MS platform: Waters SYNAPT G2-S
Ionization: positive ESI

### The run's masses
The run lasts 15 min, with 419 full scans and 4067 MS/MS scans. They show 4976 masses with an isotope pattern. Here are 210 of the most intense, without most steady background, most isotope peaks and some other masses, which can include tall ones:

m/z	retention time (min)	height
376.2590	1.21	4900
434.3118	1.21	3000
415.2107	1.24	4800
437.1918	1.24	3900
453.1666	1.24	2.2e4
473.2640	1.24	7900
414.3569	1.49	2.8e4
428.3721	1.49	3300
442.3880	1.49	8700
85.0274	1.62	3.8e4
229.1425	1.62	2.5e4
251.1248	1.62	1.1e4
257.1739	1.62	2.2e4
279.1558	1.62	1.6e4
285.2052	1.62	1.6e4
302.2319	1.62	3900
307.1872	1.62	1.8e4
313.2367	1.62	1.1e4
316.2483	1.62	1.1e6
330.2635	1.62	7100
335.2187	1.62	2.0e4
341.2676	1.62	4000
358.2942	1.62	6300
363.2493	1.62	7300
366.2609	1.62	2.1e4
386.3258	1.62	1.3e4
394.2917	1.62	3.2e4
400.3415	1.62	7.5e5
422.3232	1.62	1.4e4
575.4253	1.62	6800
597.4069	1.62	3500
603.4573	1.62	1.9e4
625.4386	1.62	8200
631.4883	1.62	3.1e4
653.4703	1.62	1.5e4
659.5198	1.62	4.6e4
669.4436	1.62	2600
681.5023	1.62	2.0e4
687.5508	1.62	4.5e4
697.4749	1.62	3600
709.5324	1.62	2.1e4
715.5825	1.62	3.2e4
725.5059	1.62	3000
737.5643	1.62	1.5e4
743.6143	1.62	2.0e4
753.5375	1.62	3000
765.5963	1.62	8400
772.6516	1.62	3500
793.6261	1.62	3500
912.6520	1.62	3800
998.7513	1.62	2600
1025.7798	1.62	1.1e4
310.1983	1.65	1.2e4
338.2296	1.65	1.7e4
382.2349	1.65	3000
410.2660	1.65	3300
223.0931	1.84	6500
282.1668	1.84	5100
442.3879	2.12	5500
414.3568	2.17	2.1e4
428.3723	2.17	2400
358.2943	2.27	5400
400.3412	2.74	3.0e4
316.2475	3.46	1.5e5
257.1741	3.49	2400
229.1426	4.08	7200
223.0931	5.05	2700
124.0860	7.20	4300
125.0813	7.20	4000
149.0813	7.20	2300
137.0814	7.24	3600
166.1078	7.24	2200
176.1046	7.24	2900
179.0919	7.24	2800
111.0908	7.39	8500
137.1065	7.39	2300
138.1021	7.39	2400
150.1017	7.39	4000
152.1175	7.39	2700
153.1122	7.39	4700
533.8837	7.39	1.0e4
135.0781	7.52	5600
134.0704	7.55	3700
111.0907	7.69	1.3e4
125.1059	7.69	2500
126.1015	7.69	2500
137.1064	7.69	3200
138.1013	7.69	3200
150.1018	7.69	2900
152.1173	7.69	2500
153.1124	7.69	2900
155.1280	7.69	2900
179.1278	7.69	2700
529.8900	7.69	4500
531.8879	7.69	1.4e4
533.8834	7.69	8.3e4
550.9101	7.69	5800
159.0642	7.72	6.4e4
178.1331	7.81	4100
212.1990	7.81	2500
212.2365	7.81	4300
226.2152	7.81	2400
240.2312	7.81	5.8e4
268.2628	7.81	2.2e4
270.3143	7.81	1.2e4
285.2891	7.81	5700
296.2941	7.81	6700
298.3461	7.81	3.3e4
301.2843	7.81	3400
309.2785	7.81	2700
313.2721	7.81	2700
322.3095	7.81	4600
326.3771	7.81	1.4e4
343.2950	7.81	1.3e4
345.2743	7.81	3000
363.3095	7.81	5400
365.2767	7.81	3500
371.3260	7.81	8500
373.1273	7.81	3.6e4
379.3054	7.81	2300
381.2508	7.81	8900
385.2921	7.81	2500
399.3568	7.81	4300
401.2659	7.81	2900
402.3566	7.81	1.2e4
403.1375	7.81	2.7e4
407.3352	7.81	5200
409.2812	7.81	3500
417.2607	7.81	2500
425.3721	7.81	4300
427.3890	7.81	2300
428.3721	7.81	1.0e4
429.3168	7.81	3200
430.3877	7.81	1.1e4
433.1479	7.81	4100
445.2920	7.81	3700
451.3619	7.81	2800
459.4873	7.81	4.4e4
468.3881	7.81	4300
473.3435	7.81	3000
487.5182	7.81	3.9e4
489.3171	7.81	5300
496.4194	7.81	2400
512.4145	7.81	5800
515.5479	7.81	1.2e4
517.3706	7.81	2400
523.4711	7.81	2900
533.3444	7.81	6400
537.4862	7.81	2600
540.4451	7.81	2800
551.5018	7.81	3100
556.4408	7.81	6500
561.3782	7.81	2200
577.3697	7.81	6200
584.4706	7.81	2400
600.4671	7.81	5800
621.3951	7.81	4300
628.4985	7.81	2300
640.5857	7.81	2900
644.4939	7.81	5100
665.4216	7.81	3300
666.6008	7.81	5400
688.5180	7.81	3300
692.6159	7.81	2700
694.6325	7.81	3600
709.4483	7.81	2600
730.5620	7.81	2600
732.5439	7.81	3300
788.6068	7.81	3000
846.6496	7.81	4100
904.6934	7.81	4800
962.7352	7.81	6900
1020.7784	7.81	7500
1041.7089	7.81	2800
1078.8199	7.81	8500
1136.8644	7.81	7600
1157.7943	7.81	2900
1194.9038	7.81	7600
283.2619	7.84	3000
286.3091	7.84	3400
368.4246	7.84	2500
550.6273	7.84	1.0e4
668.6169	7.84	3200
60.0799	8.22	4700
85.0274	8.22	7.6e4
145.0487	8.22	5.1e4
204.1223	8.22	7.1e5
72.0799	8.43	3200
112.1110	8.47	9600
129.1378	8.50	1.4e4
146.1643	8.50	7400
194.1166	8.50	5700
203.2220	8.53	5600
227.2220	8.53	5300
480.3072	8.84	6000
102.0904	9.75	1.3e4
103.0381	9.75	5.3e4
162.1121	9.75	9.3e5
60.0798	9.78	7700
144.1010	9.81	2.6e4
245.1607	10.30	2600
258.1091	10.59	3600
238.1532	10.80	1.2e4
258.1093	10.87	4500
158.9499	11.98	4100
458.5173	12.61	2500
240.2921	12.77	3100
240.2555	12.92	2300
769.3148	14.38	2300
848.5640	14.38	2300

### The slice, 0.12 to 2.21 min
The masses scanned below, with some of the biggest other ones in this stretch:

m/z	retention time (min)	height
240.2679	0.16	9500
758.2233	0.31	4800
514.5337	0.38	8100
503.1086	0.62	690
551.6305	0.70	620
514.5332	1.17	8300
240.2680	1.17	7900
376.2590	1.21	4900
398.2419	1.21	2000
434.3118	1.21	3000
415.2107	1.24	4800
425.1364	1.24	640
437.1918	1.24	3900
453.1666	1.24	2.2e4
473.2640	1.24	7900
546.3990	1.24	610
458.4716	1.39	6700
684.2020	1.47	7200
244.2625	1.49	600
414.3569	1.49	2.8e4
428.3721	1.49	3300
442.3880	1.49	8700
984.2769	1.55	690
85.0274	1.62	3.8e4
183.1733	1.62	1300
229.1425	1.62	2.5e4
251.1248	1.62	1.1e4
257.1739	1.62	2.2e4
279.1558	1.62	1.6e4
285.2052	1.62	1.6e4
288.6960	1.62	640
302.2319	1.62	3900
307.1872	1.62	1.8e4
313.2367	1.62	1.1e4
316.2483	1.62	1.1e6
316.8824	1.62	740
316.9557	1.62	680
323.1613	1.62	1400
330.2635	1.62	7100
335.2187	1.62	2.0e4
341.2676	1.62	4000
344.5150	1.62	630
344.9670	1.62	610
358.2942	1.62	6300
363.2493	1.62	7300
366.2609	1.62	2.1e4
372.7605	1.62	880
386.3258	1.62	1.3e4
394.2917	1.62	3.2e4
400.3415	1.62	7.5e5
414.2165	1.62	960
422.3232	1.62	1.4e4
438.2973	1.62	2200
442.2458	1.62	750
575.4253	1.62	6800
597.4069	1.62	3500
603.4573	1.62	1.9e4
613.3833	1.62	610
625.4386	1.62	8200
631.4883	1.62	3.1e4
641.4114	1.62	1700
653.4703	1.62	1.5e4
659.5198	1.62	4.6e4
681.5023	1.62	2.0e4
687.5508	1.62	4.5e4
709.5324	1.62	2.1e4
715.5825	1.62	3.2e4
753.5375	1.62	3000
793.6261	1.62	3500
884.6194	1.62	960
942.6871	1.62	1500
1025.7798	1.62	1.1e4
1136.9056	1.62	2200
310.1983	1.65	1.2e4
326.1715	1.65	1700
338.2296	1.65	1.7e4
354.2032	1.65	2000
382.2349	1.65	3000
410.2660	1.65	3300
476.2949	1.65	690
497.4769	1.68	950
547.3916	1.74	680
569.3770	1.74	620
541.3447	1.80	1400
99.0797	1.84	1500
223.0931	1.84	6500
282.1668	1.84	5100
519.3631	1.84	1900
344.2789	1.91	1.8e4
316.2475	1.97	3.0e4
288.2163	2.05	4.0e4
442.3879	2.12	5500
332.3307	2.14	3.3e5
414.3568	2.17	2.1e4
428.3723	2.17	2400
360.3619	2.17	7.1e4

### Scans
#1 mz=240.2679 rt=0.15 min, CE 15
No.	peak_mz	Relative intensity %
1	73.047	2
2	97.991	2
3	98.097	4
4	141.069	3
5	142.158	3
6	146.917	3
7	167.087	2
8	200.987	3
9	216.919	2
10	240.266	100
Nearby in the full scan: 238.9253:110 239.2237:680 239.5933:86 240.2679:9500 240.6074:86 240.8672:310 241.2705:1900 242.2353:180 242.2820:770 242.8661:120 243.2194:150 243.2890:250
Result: Ion formula C16H34N+; adduct and structure open. May be an in-source fragment.

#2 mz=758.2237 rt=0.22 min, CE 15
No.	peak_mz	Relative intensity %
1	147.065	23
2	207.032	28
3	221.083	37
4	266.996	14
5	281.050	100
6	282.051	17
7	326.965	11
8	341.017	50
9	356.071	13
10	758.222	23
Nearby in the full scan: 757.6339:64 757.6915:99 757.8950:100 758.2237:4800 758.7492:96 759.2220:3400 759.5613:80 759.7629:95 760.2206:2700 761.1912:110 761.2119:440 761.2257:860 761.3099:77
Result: Reads as siloxane background ion.

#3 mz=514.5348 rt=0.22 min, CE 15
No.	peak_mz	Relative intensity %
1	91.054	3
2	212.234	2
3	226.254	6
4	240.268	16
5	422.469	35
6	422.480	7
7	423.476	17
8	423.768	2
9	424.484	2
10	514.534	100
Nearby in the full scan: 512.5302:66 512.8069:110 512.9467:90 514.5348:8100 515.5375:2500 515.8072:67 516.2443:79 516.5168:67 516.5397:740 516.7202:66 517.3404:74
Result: [M]+ of C36H68N; a weak lead is benzyl-methyl-di(tetradecyl)azanium, CCCCCCCCCCCCCC[N+](C)(CCCCCCCCCCCCCC)Cc1ccccc1 or something close to it. Class: Benzene and substituted derivatives.
Chance of each structure for C36H68N [M]+: benzyl-methyl-di(tetradecyl)azanium, CCCCCCCCCCCCCC[N+](C)(CCCCCCCCCCCCCC)Cc1ccccc1 0.31 | CCCCCCCCCCCCCCC[N+](C)(CCCCCCCCCCCCC)Cc1ccccc1 (in silico) 0.05 | none of these 0.64
Peaks: 514.534 = C36H68N+ precursor | 424.484 = C29H62N+ | 422.469 = C29H60N+ | 240.268 = C16H34N+ | 226.254 = C15H32N+ | 91.054 = C7H7+

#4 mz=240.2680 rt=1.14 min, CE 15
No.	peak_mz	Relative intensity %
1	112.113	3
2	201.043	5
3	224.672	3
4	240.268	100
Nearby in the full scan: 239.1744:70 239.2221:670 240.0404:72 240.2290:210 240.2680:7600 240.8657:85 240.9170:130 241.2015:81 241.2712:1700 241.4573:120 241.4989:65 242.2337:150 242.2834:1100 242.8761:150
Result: Best ion formula, uncertain: C16H34N+. May be an in-source fragment.

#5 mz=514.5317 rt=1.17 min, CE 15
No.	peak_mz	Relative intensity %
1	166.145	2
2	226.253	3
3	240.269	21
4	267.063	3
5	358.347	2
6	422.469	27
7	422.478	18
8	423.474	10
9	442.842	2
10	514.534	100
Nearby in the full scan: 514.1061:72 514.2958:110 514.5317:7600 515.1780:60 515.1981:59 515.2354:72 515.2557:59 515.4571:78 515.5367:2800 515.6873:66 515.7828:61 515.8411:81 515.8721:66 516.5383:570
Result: Best ion formula, uncertain: C36H68N+. A better scan would help confirm this.
Chance of each structure for C36H68N [M]+: benzyl-methyl-di(tetradecyl)azanium, CCCCCCCCCCCCCC[N+](C)(CCCCCCCCCCCCCC)Cc1ccccc1 0.28 | none of these 0.72
Peaks: 514.534 = C36H68N+ precursor | 422.469 = C29H60N+ | 358.347 = C25H44N+ | 240.269 = C16H34N+ | 226.253 = C15H32N+

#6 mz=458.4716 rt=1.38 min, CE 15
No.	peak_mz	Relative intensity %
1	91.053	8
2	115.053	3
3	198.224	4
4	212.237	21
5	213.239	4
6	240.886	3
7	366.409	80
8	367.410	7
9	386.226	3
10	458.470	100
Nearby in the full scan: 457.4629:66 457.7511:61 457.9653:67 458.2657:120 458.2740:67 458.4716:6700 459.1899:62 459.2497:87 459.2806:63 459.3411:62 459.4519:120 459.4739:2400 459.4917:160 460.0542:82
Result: Best ion formula, uncertain: C32H60N+. A better scan would help confirm this.
Chance of each structure: benzyl-didodecyl-methylazanium, CCCCCCCCCCCC[N+](C)(CCCCCCCCCCCC)Cc1ccccc1 as [M]+ 0.24 | benzyl-propyl-di(undecyl)azanium, CCCCCCCCCCC[N+](CCC)(CCCCCCCCCCC)Cc1ccccc1 as [M]+ 0.03 | N-benzyl-N-methyltetracosan-1-amine, CCCCCCCCCCCCCCCCCCCCCCCCN(C)Cc1ccccc1 as [M+H]+ 0.03 | none of these 0.70
Peaks: 458.470 = C32H60N+ precursor | 366.409 = C25H52N+ | 212.237 = C14H30N+ | 91.053 = C7H7+

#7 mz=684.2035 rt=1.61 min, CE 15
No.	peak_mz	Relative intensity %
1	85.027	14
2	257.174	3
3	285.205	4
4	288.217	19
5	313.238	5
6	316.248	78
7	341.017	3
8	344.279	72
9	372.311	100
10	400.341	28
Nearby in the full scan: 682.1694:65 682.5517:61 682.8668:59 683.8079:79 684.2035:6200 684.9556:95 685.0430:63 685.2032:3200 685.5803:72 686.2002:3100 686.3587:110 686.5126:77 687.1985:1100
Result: Reads as siloxane background ion. A better scan would help confirm this.

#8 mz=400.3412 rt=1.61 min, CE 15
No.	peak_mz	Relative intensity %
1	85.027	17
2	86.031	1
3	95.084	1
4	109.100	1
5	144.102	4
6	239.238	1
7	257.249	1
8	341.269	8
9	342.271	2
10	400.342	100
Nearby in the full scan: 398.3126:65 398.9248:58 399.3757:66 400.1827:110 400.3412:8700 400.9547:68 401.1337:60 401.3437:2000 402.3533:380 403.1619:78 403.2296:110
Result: Fragments are those of a acylcarnitine. Mass fits CAR 16:0, C23H45NO4, as [M+H]+.
Peaks: 400.342 = C23H46NO4+ precursor | 341.269 = C20H37O4+ | 239.238 = C16H31O+ | 144.102 = C7H14NO2+ | 95.084 = C7H11+ | 85.027 = C4H5O2+

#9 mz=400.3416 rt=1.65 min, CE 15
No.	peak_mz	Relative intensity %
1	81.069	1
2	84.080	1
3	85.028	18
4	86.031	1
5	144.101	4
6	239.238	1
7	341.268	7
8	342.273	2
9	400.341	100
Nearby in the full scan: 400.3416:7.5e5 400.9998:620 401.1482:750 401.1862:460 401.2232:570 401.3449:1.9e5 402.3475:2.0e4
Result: Fragments are those of a acylcarnitine. Mass fits CAR 16:0, C23H45NO4, as [M+H]+.
Peaks: 400.341 = C23H46NO4+ precursor | 341.268 = C20H37O4+ | 144.101 = C7H14NO2+ | 85.028 = C4H5O2+ | 84.080 = C5H10N+ | 81.069 = C6H9+

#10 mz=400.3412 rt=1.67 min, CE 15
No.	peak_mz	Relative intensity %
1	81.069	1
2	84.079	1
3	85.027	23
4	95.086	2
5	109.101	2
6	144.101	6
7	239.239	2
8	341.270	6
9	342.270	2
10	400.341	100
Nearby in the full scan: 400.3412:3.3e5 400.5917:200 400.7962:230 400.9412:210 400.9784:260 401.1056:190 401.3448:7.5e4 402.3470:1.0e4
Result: Level 3: CAR 16:0 | C23H45NO4 | [M+H]+.
Peaks: 400.341 = C23H46NO4+ precursor | 341.270 = C20H37O4+ | 144.101 = C7H14NO2+ | 109.101 = C8H13+ | 95.086 = C7H11+ | 85.027 = C4H5O2+ | 81.069 = C6H9+

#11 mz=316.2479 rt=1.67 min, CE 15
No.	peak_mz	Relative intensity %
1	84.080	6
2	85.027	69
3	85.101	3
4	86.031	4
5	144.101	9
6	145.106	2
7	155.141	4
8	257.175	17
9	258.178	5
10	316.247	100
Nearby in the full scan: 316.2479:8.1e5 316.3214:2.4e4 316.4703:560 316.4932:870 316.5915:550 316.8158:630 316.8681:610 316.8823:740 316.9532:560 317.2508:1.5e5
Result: Lipid: CAR 10:0 (C17H33NO4, [M+H]+). The spectrum gives chain length, not branching or attachment site.
Peaks: 316.247 = C17H34NO4+ precursor | 257.175 = C14H25O4+ | 155.141 = C10H19O+ | 144.101 = C7H14NO2+ | 85.027 = C4H5O2+ | 84.080 = C5H10N+

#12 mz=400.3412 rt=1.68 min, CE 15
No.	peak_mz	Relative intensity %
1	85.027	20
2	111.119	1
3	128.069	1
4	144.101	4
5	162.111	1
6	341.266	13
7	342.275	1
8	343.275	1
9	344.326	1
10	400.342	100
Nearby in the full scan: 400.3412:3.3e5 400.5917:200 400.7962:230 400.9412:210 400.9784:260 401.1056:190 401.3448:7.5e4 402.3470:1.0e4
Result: Fragments are those of a acylcarnitine. Mass fits CAR 16:0, C23H45NO4, as [M+H]+. Branching and the place of the chain on the backbone are not determined.
Peaks: 400.342 = C23H46NO4+ precursor | 341.266 = C20H37O4+ | 162.111 = C7H16NO3+ | 144.101 = C7H14NO2+ | 128.069 = C6H10NO2+ | 85.027 = C4H5O2+

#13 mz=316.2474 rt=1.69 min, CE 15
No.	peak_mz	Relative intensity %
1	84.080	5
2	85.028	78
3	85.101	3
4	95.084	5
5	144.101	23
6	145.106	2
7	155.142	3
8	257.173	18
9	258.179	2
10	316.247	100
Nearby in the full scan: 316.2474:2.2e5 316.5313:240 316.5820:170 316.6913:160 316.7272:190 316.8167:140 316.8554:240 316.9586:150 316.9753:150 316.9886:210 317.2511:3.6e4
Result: acylcarnitine; CAR 10:0; C17H33NO4; [M+H]+. Branching and the place of the chain on the backbone are not determined.
Peaks: 316.247 = C17H34NO4+ precursor | 257.173 = C14H25O4+ | 144.101 = C7H14NO2+ | 95.084 = C7H11+ | 85.028 = C4H5O2+ | 84.080 = C5H10N+

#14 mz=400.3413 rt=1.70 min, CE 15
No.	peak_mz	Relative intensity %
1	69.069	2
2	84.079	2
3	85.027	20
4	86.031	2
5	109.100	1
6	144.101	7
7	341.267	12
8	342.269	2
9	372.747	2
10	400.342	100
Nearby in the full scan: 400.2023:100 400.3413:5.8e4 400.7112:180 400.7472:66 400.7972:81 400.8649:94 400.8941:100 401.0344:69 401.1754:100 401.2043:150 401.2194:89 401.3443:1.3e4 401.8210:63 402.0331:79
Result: Lipid: CAR 16:0 (C23H45NO4, [M+H]+). The spectrum gives chain length, not branching or attachment site.
Peaks: 400.342 = C23H46NO4+ precursor | 341.267 = C20H37O4+ | 144.101 = C7H14NO2+ | 109.100 = C8H13+ | 85.027 = C4H5O2+ | 84.079 = C5H10N+ | 69.069 = C5H9+

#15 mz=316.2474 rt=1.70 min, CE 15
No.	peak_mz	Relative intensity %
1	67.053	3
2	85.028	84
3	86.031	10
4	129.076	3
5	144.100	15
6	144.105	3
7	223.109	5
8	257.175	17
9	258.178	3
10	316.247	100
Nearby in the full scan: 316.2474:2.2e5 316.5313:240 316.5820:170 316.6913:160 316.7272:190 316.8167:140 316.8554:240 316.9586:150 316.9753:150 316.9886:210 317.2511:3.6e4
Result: Fragments are those of a acylcarnitine. Mass fits CAR 10:0, C17H33NO4, as [M+H]+.
Peaks: 316.247 = C17H34NO4+ precursor | 257.175 = C14H25O4+ | 144.100 = C7H14NO2+ | 85.028 = C4H5O2+

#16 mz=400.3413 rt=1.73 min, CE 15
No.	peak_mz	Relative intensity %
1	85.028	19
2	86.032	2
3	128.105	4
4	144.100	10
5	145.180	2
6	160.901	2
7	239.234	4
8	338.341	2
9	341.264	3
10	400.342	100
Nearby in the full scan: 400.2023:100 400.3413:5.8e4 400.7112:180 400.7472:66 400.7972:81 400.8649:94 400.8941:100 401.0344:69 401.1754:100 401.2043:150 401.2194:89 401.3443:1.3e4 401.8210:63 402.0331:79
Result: Fragments are those of a acylcarnitine. Mass fits CAR 16:0, C23H45NO4, as [M+H]+. The spectrum gives chain length, not branching or attachment site.
Peaks: 400.342 = C23H46NO4+ precursor | 341.264 = C20H37O4+ | 338.341 = C22H44NO+ | 239.234 = C16H31O+ | 144.100 = C7H14NO2+ | 128.105 = C7H14NO+ | 85.028 = C4H5O2+

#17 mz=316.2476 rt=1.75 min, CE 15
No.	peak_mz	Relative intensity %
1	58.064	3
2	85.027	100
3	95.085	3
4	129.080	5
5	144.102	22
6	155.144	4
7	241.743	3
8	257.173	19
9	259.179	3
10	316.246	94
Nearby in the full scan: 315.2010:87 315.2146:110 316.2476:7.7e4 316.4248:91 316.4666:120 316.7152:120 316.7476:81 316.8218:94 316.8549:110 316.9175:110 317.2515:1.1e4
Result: Level 3: CAR 10:0 | C17H33NO4 | [M+H]+. Branching and the place of the chain on the backbone are not determined.
Peaks: 316.246 = C17H34NO4+ precursor | 257.173 = C14H25O4+ | 144.102 = C7H14NO2+ | 85.027 = C4H5O2+

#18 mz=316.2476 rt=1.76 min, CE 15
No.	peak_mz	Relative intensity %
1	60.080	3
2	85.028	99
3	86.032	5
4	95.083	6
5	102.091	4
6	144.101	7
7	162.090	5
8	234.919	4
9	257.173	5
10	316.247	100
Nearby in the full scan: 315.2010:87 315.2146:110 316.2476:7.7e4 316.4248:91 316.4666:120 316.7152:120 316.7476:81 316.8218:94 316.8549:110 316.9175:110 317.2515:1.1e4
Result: Fragments are those of a acylcarnitine. Mass fits CAR 10:0, C17H33NO4, as [M+H]+. The spectrum gives chain length, not branching or attachment site.
Peaks: 316.247 = C17H34NO4+ precursor | 257.173 = C14H25O4+ | 162.090 = C10H12NO+ | 144.101 = C7H14NO2+ | 85.028 = C4H5O2+

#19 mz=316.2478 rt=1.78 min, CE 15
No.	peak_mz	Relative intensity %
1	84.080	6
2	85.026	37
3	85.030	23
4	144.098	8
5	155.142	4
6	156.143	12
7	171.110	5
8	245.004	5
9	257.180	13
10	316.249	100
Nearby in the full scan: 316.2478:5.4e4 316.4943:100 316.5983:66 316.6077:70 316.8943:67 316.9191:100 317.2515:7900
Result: Ion formula C17H34NO4+; adduct and structure open. Class: Fatty Acyls.
Peaks: 316.249 = C17H34NO4+ precursor | 155.142 = C10H19O+ | 85.030 = C4H5O2+ | 85.026 = C4H5O2+ | 84.080 = C5H10N+

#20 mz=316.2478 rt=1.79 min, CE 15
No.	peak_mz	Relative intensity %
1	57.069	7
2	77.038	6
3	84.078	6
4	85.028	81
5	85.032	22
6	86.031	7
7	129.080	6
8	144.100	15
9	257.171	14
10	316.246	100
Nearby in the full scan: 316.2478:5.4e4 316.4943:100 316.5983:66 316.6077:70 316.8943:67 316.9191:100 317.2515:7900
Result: Fragments are those of a acylcarnitine. Mass fits CAR 10:0, C17H33NO4, as [M+H]+. Branching and the place of the chain on the backbone are not determined.
Peaks: 316.246 = C17H34NO4+ precursor | 257.171 = C14H25O4+ | 144.100 = C7H14NO2+ | 85.028 = C4H5O2+ | 77.038 = C6H5+ | 57.069 = C4H9+

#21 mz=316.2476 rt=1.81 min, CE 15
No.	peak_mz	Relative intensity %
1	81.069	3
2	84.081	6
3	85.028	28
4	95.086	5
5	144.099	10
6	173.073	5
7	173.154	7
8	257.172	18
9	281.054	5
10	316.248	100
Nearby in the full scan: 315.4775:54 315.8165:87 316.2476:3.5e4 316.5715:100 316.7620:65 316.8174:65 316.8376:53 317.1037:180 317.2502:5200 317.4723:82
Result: Lipid: CAR 10:0 (C17H33NO4, [M+H]+). The spectrum gives chain length, not branching or attachment site.
Peaks: 316.248 = C17H34NO4+ precursor | 257.172 = C14H25O4+ | 173.154 = C10H21O2+ | 95.086 = C7H11+ | 85.028 = C4H5O2+ | 84.081 = C5H10N+ | 81.069 = C6H9+

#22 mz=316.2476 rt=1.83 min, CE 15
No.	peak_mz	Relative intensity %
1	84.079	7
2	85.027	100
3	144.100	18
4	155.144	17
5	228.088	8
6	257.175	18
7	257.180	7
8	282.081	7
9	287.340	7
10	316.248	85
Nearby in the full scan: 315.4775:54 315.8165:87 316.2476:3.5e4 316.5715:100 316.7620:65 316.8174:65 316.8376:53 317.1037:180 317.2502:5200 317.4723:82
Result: CAR 10:0, C17H33NO4, [M+H]+; acylcarnitine by its class-specific fragments.
Peaks: 316.248 = C17H34NO4+ precursor | 257.175 = C14H25O4+ | 144.100 = C7H14NO2+ | 85.027 = C4H5O2+ | 84.079 = C5H10N+

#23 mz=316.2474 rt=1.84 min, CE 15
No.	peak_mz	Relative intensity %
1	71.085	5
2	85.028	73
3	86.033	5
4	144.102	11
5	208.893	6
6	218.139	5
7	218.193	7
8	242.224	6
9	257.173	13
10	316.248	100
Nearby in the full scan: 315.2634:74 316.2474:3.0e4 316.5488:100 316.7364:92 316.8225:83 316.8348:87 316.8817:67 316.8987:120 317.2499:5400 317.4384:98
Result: Level 3: CAR 10:0 | C17H33NO4 | [M+H]+.
Peaks: 316.248 = C17H34NO4+ precursor | 257.173 = C14H25O4+ | 218.139 = C10H20NO4+ | 144.102 = C7H14NO2+ | 85.028 = C4H5O2+ | 71.085 = C5H11+

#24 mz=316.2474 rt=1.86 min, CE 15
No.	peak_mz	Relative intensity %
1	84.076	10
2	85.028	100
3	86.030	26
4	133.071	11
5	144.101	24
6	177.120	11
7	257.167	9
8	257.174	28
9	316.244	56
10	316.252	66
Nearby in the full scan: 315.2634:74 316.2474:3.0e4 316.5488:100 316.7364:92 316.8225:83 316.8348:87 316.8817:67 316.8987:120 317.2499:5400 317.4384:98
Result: Fragments are those of a acylcarnitine. Mass fits CAR 10:0, C17H33NO4, as [M+H]+.
Peaks: 316.244 = C17H34NO4+ precursor | 257.174 = C14H25O4+ | 144.101 = C7H14NO2+ | 85.028 = C4H5O2+

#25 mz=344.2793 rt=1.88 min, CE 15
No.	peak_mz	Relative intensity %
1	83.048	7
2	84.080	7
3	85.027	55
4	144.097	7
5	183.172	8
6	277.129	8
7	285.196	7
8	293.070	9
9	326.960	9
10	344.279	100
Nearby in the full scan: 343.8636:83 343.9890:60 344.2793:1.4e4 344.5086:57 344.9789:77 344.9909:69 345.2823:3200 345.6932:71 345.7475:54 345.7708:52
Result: Ion formula C19H38NO4+; adduct and structure open. Class: Fatty Acyls.
Peaks: 344.279 = C19H38NO4+ precursor | 183.172 = C12H23O+ | 85.027 = C4H5O2+ | 84.080 = C5H10N+ | 83.048 = C5H7O+

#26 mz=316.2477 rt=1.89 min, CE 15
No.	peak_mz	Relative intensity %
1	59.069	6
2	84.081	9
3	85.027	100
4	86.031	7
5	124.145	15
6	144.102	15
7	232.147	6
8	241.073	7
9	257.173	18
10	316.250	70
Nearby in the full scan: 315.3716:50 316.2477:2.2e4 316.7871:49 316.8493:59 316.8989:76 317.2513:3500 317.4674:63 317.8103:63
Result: CAR 10:0, C17H33NO4, [M+H]+; acylcarnitine by its class-specific fragments.
Peaks: 316.250 = C17H34NO4+ precursor | 257.173 = C14H25O4+ | 144.102 = C7H14NO2+ | 85.027 = C4H5O2+ | 84.081 = C5H10N+

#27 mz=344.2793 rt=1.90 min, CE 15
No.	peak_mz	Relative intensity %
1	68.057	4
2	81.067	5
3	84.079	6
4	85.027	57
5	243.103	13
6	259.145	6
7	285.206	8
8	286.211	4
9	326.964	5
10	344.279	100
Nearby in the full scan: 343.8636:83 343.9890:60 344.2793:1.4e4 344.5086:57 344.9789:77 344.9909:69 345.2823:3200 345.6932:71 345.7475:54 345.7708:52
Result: Ion formula C19H38NO4+; adduct and structure open. Class: Fatty Acyls.
Peaks: 344.279 = C19H38NO4+ precursor | 285.206 = C16H29O4+ | 85.027 = C4H5O2+ | 84.079 = C5H10N+

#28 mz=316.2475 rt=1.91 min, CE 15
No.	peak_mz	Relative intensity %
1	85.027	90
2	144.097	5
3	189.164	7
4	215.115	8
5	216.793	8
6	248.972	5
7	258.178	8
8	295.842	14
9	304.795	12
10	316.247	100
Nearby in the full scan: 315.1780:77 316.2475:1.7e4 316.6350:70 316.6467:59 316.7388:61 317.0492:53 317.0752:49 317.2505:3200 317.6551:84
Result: Level 3: CAR 10:0 | C17H33NO4 | [M+H]+. The spectrum gives chain length, not branching or attachment site.
Peaks: 316.247 = C17H34NO4+ precursor | 189.164 = C14H21+ | 85.027 = C4H5O2+

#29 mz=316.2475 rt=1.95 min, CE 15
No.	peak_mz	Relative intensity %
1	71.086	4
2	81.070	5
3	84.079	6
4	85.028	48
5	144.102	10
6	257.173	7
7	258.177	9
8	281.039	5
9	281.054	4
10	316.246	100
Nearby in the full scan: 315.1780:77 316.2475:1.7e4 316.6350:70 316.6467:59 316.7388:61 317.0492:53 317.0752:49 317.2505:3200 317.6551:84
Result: CAR 10:0, C17H33NO4, [M+H]+; acylcarnitine by its class-specific fragments. The spectrum gives chain length, not branching or attachment site.
Peaks: 316.246 = C17H34NO4+ precursor | 257.173 = C14H25O4+ | 144.102 = C7H14NO2+ | 85.028 = C4H5O2+ | 84.079 = C5H10N+ | 81.070 = C6H9+ | 71.086 = C5H11+

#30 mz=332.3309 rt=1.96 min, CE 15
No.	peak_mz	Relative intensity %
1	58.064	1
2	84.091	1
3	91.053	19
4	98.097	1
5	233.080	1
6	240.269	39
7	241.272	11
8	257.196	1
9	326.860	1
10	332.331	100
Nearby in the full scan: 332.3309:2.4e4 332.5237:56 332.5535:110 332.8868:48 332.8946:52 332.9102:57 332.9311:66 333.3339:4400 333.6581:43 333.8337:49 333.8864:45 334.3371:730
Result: [M]+ of C23H42N: Benzyl-dimethyl-tetradecylammonium, CCCCCCCCCCCCCC[N+](C)(C)Cc1ccccc1, or an isomer much like it. Class: Benzene and substituted derivatives.
Chance of each structure for C23H42N [M]+: Benzyl-dimethyl-tetradecylammonium, CCCCCCCCCCCCCC[N+](C)(C)Cc1ccccc1 0.47 | none of these 0.53
Peaks: 332.331 = C23H42N+ precursor | 240.269 = C16H34N+ | 91.053 = C7H7+

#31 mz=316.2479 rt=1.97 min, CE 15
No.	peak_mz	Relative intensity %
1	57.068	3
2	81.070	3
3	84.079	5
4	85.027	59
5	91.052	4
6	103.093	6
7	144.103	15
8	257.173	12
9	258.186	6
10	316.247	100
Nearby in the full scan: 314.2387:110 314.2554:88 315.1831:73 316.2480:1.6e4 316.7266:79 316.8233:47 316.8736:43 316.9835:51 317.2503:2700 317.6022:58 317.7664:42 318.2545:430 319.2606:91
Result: [M+H]+ of CAR 10:0, C17H33NO4 (rule-based lipid annotation).
Peaks: 316.247 = C17H34NO4+ precursor | 257.173 = C14H25O4+ | 144.103 = C7H14NO2+ | 91.052 = C7H7+ | 85.027 = C4H5O2+ | 84.079 = C5H10N+ | 81.070 = C6H9+ | 57.068 = C4H9+

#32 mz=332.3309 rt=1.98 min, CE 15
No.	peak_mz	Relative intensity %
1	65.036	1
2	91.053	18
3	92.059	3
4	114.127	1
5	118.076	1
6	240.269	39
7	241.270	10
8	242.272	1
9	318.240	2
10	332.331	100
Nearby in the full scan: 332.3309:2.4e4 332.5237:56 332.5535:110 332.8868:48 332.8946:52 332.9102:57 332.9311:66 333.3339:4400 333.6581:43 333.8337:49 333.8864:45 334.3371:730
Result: [M]+ of C23H42N: Benzyl-dimethyl-tetradecylammonium, CCCCCCCCCCCCCC[N+](C)(C)Cc1ccccc1, or an isomer much like it. Class: Benzene and substituted derivatives.
Chance of each structure for C23H42N [M]+: Benzyl-dimethyl-tetradecylammonium, CCCCCCCCCCCCCC[N+](C)(C)Cc1ccccc1 0.48 | none of these 0.52
Peaks: 332.331 = C23H42N+ precursor | 240.269 = C16H34N+ | 91.053 = C7H7+

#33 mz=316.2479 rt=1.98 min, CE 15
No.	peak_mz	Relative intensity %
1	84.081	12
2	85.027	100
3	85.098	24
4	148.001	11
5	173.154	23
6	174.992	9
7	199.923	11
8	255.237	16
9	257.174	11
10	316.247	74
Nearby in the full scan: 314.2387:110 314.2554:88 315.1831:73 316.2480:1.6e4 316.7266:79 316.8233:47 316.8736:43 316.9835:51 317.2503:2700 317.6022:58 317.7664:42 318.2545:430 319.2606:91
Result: Ion formula C17H34NO4+; adduct and structure open. Class: Fatty Acyls.
Peaks: 316.247 = C17H34NO4+ precursor | 257.174 = C14H25O4+ | 173.154 = C10H21O2+ | 85.027 = C4H5O2+ | 84.081 = C5H10N+

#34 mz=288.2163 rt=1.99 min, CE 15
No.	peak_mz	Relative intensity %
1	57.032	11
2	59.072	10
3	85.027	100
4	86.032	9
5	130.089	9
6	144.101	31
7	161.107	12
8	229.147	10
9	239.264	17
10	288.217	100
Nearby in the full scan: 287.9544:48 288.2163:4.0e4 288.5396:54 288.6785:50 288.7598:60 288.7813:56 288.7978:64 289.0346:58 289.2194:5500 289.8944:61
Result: Ion formula C15H30NO4+; adduct and structure open. Class: Fatty Acyls.
Peaks: 288.217 = C15H30NO4+ precursor | 144.101 = C7H14NO2+ | 85.027 = C4H5O2+ | 57.032 = C3H5O+

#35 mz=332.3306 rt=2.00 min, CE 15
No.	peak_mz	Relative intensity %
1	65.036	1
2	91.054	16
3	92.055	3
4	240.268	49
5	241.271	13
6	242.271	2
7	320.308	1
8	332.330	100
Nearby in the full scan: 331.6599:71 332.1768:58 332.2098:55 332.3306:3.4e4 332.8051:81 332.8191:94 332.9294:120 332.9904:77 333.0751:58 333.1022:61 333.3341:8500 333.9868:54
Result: [M]+ of C23H42N: Benzyl-dimethyl-tetradecylammonium, CCCCCCCCCCCCCC[N+](C)(C)Cc1ccccc1, or an isomer much like it. Class: Benzene and substituted derivatives.
Chance of each structure for C23H42N [M]+: Benzyl-dimethyl-tetradecylammonium, CCCCCCCCCCCCCC[N+](C)(C)Cc1ccccc1 0.48 | none of these 0.52
Peaks: 332.330 = C23H42N+ precursor | 240.268 = C16H34N+ | 91.054 = C7H7+

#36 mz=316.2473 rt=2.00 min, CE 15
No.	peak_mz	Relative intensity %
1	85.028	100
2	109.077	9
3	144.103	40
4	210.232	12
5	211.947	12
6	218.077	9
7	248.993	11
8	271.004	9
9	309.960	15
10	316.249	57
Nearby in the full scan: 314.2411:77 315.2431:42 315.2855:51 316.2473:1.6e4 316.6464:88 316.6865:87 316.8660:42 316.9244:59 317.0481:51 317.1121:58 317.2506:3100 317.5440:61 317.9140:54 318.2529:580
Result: Ion formula C17H34NO4+; adduct and structure open. Class: Fatty Acyls.
Peaks: 316.249 = C17H34NO4+ precursor | 85.028 = C4H5O2+

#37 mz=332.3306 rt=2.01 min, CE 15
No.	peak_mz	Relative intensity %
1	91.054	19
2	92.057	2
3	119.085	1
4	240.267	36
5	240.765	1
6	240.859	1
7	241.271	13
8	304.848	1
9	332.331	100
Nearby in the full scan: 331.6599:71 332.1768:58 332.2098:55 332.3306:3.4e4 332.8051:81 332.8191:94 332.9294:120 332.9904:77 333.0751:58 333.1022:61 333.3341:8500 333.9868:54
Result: [M]+ of C23H42N: Benzyl-dimethyl-tetradecylammonium, CCCCCCCCCCCCCC[N+](C)(C)Cc1ccccc1, or an isomer much like it. Class: Benzene and substituted derivatives.
Chance of each structure for C23H42N [M]+: Benzyl-dimethyl-tetradecylammonium, CCCCCCCCCCCCCC[N+](C)(C)Cc1ccccc1 0.48 | none of these 0.52
Peaks: 332.331 = C23H42N+ precursor | 240.267 = C16H34N+ | 91.054 = C7H7+

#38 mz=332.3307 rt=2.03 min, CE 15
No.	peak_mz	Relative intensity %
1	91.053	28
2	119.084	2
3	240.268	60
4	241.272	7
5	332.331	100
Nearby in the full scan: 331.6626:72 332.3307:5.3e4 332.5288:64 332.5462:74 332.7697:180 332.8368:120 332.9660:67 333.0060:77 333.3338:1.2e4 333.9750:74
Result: [M]+ of C23H42N: Benzyl-dimethyl-tetradecylammonium, CCCCCCCCCCCCCC[N+](C)(C)Cc1ccccc1, or an isomer much like it. Class: Benzene and substituted derivatives.
Chance of each structure for C23H42N [M]+: Benzyl-dimethyl-tetradecylammonium, CCCCCCCCCCCCCC[N+](C)(C)Cc1ccccc1 0.48 | none of these 0.52
Peaks: 332.331 = C23H42N+ precursor | 240.268 = C16H34N+ | 91.053 = C7H7+

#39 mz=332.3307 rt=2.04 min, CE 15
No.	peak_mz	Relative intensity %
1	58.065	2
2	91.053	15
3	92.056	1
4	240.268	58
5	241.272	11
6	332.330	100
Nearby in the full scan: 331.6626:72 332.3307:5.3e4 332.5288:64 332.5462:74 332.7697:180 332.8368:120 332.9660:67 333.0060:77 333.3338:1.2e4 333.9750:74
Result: [M]+ of C23H42N: Benzyl-dimethyl-tetradecylammonium, CCCCCCCCCCCCCC[N+](C)(C)Cc1ccccc1, or an isomer much like it. Class: Benzene and substituted derivatives.
Chance of each structure for C23H42N [M]+: Benzyl-dimethyl-tetradecylammonium, CCCCCCCCCCCCCC[N+](C)(C)Cc1ccccc1 0.48 | none of these 0.52
Peaks: 332.330 = C23H42N+ precursor | 240.268 = C16H34N+ | 91.053 = C7H7+ | 58.065 = C3H8N+

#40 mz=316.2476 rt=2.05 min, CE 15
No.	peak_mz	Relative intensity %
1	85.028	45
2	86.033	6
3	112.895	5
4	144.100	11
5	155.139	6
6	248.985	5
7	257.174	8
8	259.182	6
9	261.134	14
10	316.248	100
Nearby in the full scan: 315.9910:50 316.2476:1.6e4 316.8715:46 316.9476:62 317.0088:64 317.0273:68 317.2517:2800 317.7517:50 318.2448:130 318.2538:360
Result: [M+H]+ of CAR 10:0, C17H33NO4 (rule-based lipid annotation). The spectrum gives chain length, not branching or attachment site.
Peaks: 316.248 = C17H34NO4+ precursor | 257.174 = C14H25O4+ | 144.100 = C7H14NO2+ | 85.028 = C4H5O2+

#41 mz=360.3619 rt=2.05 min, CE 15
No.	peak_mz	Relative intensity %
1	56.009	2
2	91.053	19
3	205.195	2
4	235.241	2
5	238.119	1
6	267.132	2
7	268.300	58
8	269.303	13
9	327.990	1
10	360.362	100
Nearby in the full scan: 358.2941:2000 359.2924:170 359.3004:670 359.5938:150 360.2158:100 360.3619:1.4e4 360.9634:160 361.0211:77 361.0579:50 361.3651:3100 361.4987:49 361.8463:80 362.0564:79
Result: [M]+ of C25H46N: Cetalkonium, CCCCCCCCCCCCCCCC[N+](C)(C)Cc1ccccc1, or an isomer much like it. Class: Benzene and substituted derivatives.
Chance of each structure for C25H46N [M]+: Cetalkonium, CCCCCCCCCCCCCCCC[N+](C)(C)Cc1ccccc1 0.48 | none of these 0.52
Peaks: 360.362 = C25H46N+ precursor | 268.300 = C18H38N+ | 91.053 = C7H7+

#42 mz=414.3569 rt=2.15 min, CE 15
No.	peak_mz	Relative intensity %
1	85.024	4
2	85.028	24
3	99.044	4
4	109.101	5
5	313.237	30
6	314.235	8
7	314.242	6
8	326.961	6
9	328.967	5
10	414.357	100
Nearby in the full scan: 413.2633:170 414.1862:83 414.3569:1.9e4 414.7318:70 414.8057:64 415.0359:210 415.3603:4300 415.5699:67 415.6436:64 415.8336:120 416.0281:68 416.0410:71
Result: [M+H]+ of CAR 17:0, C24H47NO4 (rule-based lipid annotation).
Peaks: 414.357 = C24H48NO4+ precursor | 313.237 = C18H33O4+ | 109.101 = C8H13+ | 99.044 = C5H7O2+ | 85.028 = C4H5O2+

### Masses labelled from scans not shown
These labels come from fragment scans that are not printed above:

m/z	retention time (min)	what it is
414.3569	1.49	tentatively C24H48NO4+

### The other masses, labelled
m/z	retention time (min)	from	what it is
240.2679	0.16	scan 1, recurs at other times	probably C16H34N+ (perhaps background, or a peak's tail)
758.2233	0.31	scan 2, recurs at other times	probably a siloxane background ion (perhaps background, or a peak's tail)
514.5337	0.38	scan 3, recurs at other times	tentatively benzyl-methyl-di(tetradecyl)azanium or an isomer, C36H68N [M]+, usually a lab contaminant (perhaps background, or a peak's tail)
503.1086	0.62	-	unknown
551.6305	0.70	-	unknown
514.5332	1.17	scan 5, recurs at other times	tentatively C36H68N+ (perhaps background, or a peak's tail)
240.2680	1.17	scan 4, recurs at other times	tentatively C16H34N+ (perhaps background, or a peak's tail)
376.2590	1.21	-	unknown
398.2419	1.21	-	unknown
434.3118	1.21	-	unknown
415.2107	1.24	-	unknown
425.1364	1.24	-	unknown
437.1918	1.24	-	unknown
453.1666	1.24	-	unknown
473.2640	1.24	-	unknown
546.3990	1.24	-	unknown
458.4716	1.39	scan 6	tentatively C32H60N+
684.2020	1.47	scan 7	probably a siloxane background ion
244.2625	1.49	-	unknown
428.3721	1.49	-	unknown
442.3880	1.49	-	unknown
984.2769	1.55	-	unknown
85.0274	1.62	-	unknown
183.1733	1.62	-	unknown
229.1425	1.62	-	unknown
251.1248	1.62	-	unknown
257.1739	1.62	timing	probably an in-source fragment of the molecule that gives 316.2483 (CAR 10:0)
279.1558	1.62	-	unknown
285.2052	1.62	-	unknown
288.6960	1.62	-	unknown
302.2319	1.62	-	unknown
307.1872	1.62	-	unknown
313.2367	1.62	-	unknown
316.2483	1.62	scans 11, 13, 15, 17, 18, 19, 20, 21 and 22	CAR 10:0, C17H33NO4 [M+H]+
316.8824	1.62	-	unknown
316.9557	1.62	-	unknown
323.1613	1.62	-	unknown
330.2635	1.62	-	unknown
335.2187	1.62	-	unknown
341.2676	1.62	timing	probably an in-source fragment of the molecule that gives 400.3415 (CAR 16:0)
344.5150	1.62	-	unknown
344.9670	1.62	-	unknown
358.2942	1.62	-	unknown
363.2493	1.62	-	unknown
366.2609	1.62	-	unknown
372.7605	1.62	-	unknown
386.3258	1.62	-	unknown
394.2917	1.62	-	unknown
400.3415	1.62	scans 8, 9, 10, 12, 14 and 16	CAR 16:0, C23H45NO4 [M+H]+
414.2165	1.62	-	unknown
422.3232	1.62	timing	probably [M+Na]+ of the molecule that gives 400.3415 (CAR 16:0)
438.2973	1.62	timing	probably [M+K]+ of the molecule that gives 400.3415 (CAR 16:0)
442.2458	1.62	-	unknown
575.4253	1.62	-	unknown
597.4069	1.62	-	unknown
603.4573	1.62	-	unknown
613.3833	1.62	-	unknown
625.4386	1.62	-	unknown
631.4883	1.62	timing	probably [2M+H]+ of the molecule that gives 316.2483 (CAR 10:0)
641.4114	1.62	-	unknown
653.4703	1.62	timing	probably [2M+Na]+ of the molecule that gives 316.2483 (CAR 10:0)
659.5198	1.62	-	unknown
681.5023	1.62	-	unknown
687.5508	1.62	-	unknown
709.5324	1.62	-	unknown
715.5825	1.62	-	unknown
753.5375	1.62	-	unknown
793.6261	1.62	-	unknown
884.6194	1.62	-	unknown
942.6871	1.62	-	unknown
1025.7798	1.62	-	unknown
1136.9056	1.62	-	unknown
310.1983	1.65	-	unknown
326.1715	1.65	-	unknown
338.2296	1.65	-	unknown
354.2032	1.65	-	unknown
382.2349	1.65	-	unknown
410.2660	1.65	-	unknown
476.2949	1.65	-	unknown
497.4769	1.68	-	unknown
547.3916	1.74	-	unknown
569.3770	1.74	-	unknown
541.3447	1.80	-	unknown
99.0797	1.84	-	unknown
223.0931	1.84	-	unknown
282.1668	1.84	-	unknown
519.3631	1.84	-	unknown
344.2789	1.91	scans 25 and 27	C19H38NO4+
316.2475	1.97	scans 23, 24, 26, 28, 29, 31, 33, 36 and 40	CAR 10:0, C17H33NO4 [M+H]+
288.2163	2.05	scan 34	C15H30NO4+
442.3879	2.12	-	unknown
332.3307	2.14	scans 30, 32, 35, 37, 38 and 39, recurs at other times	Benzyl-dimethyl-tetradecylammonium or an isomer, C23H42N [M]+, usually a lab contaminant (perhaps background, or a peak's tail)
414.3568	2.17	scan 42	CAR 17:0, C24H47NO4 [M+H]+
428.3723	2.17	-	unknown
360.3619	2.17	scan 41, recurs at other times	Cetalkonium or an isomer, C25H46N [M]+, usually a lab contaminant (perhaps background, or a peak's tail)

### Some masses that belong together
- At 1.62 min, 4 masses probably come from one molecule, CAR 10:0 (C17H33NO4): 316.2483 [M+H]+, 631.4883 [2M+H]+, 653.4703 [2M+Na]+ and 257.1739 fragment.
- At 1.62 min, 4 masses probably come from one molecule, CAR 16:0 (C23H45NO4): 400.3415 [M+H]+, 422.3232 [M+Na]+, 438.2973 [M+K]+ and 341.2676 fragment.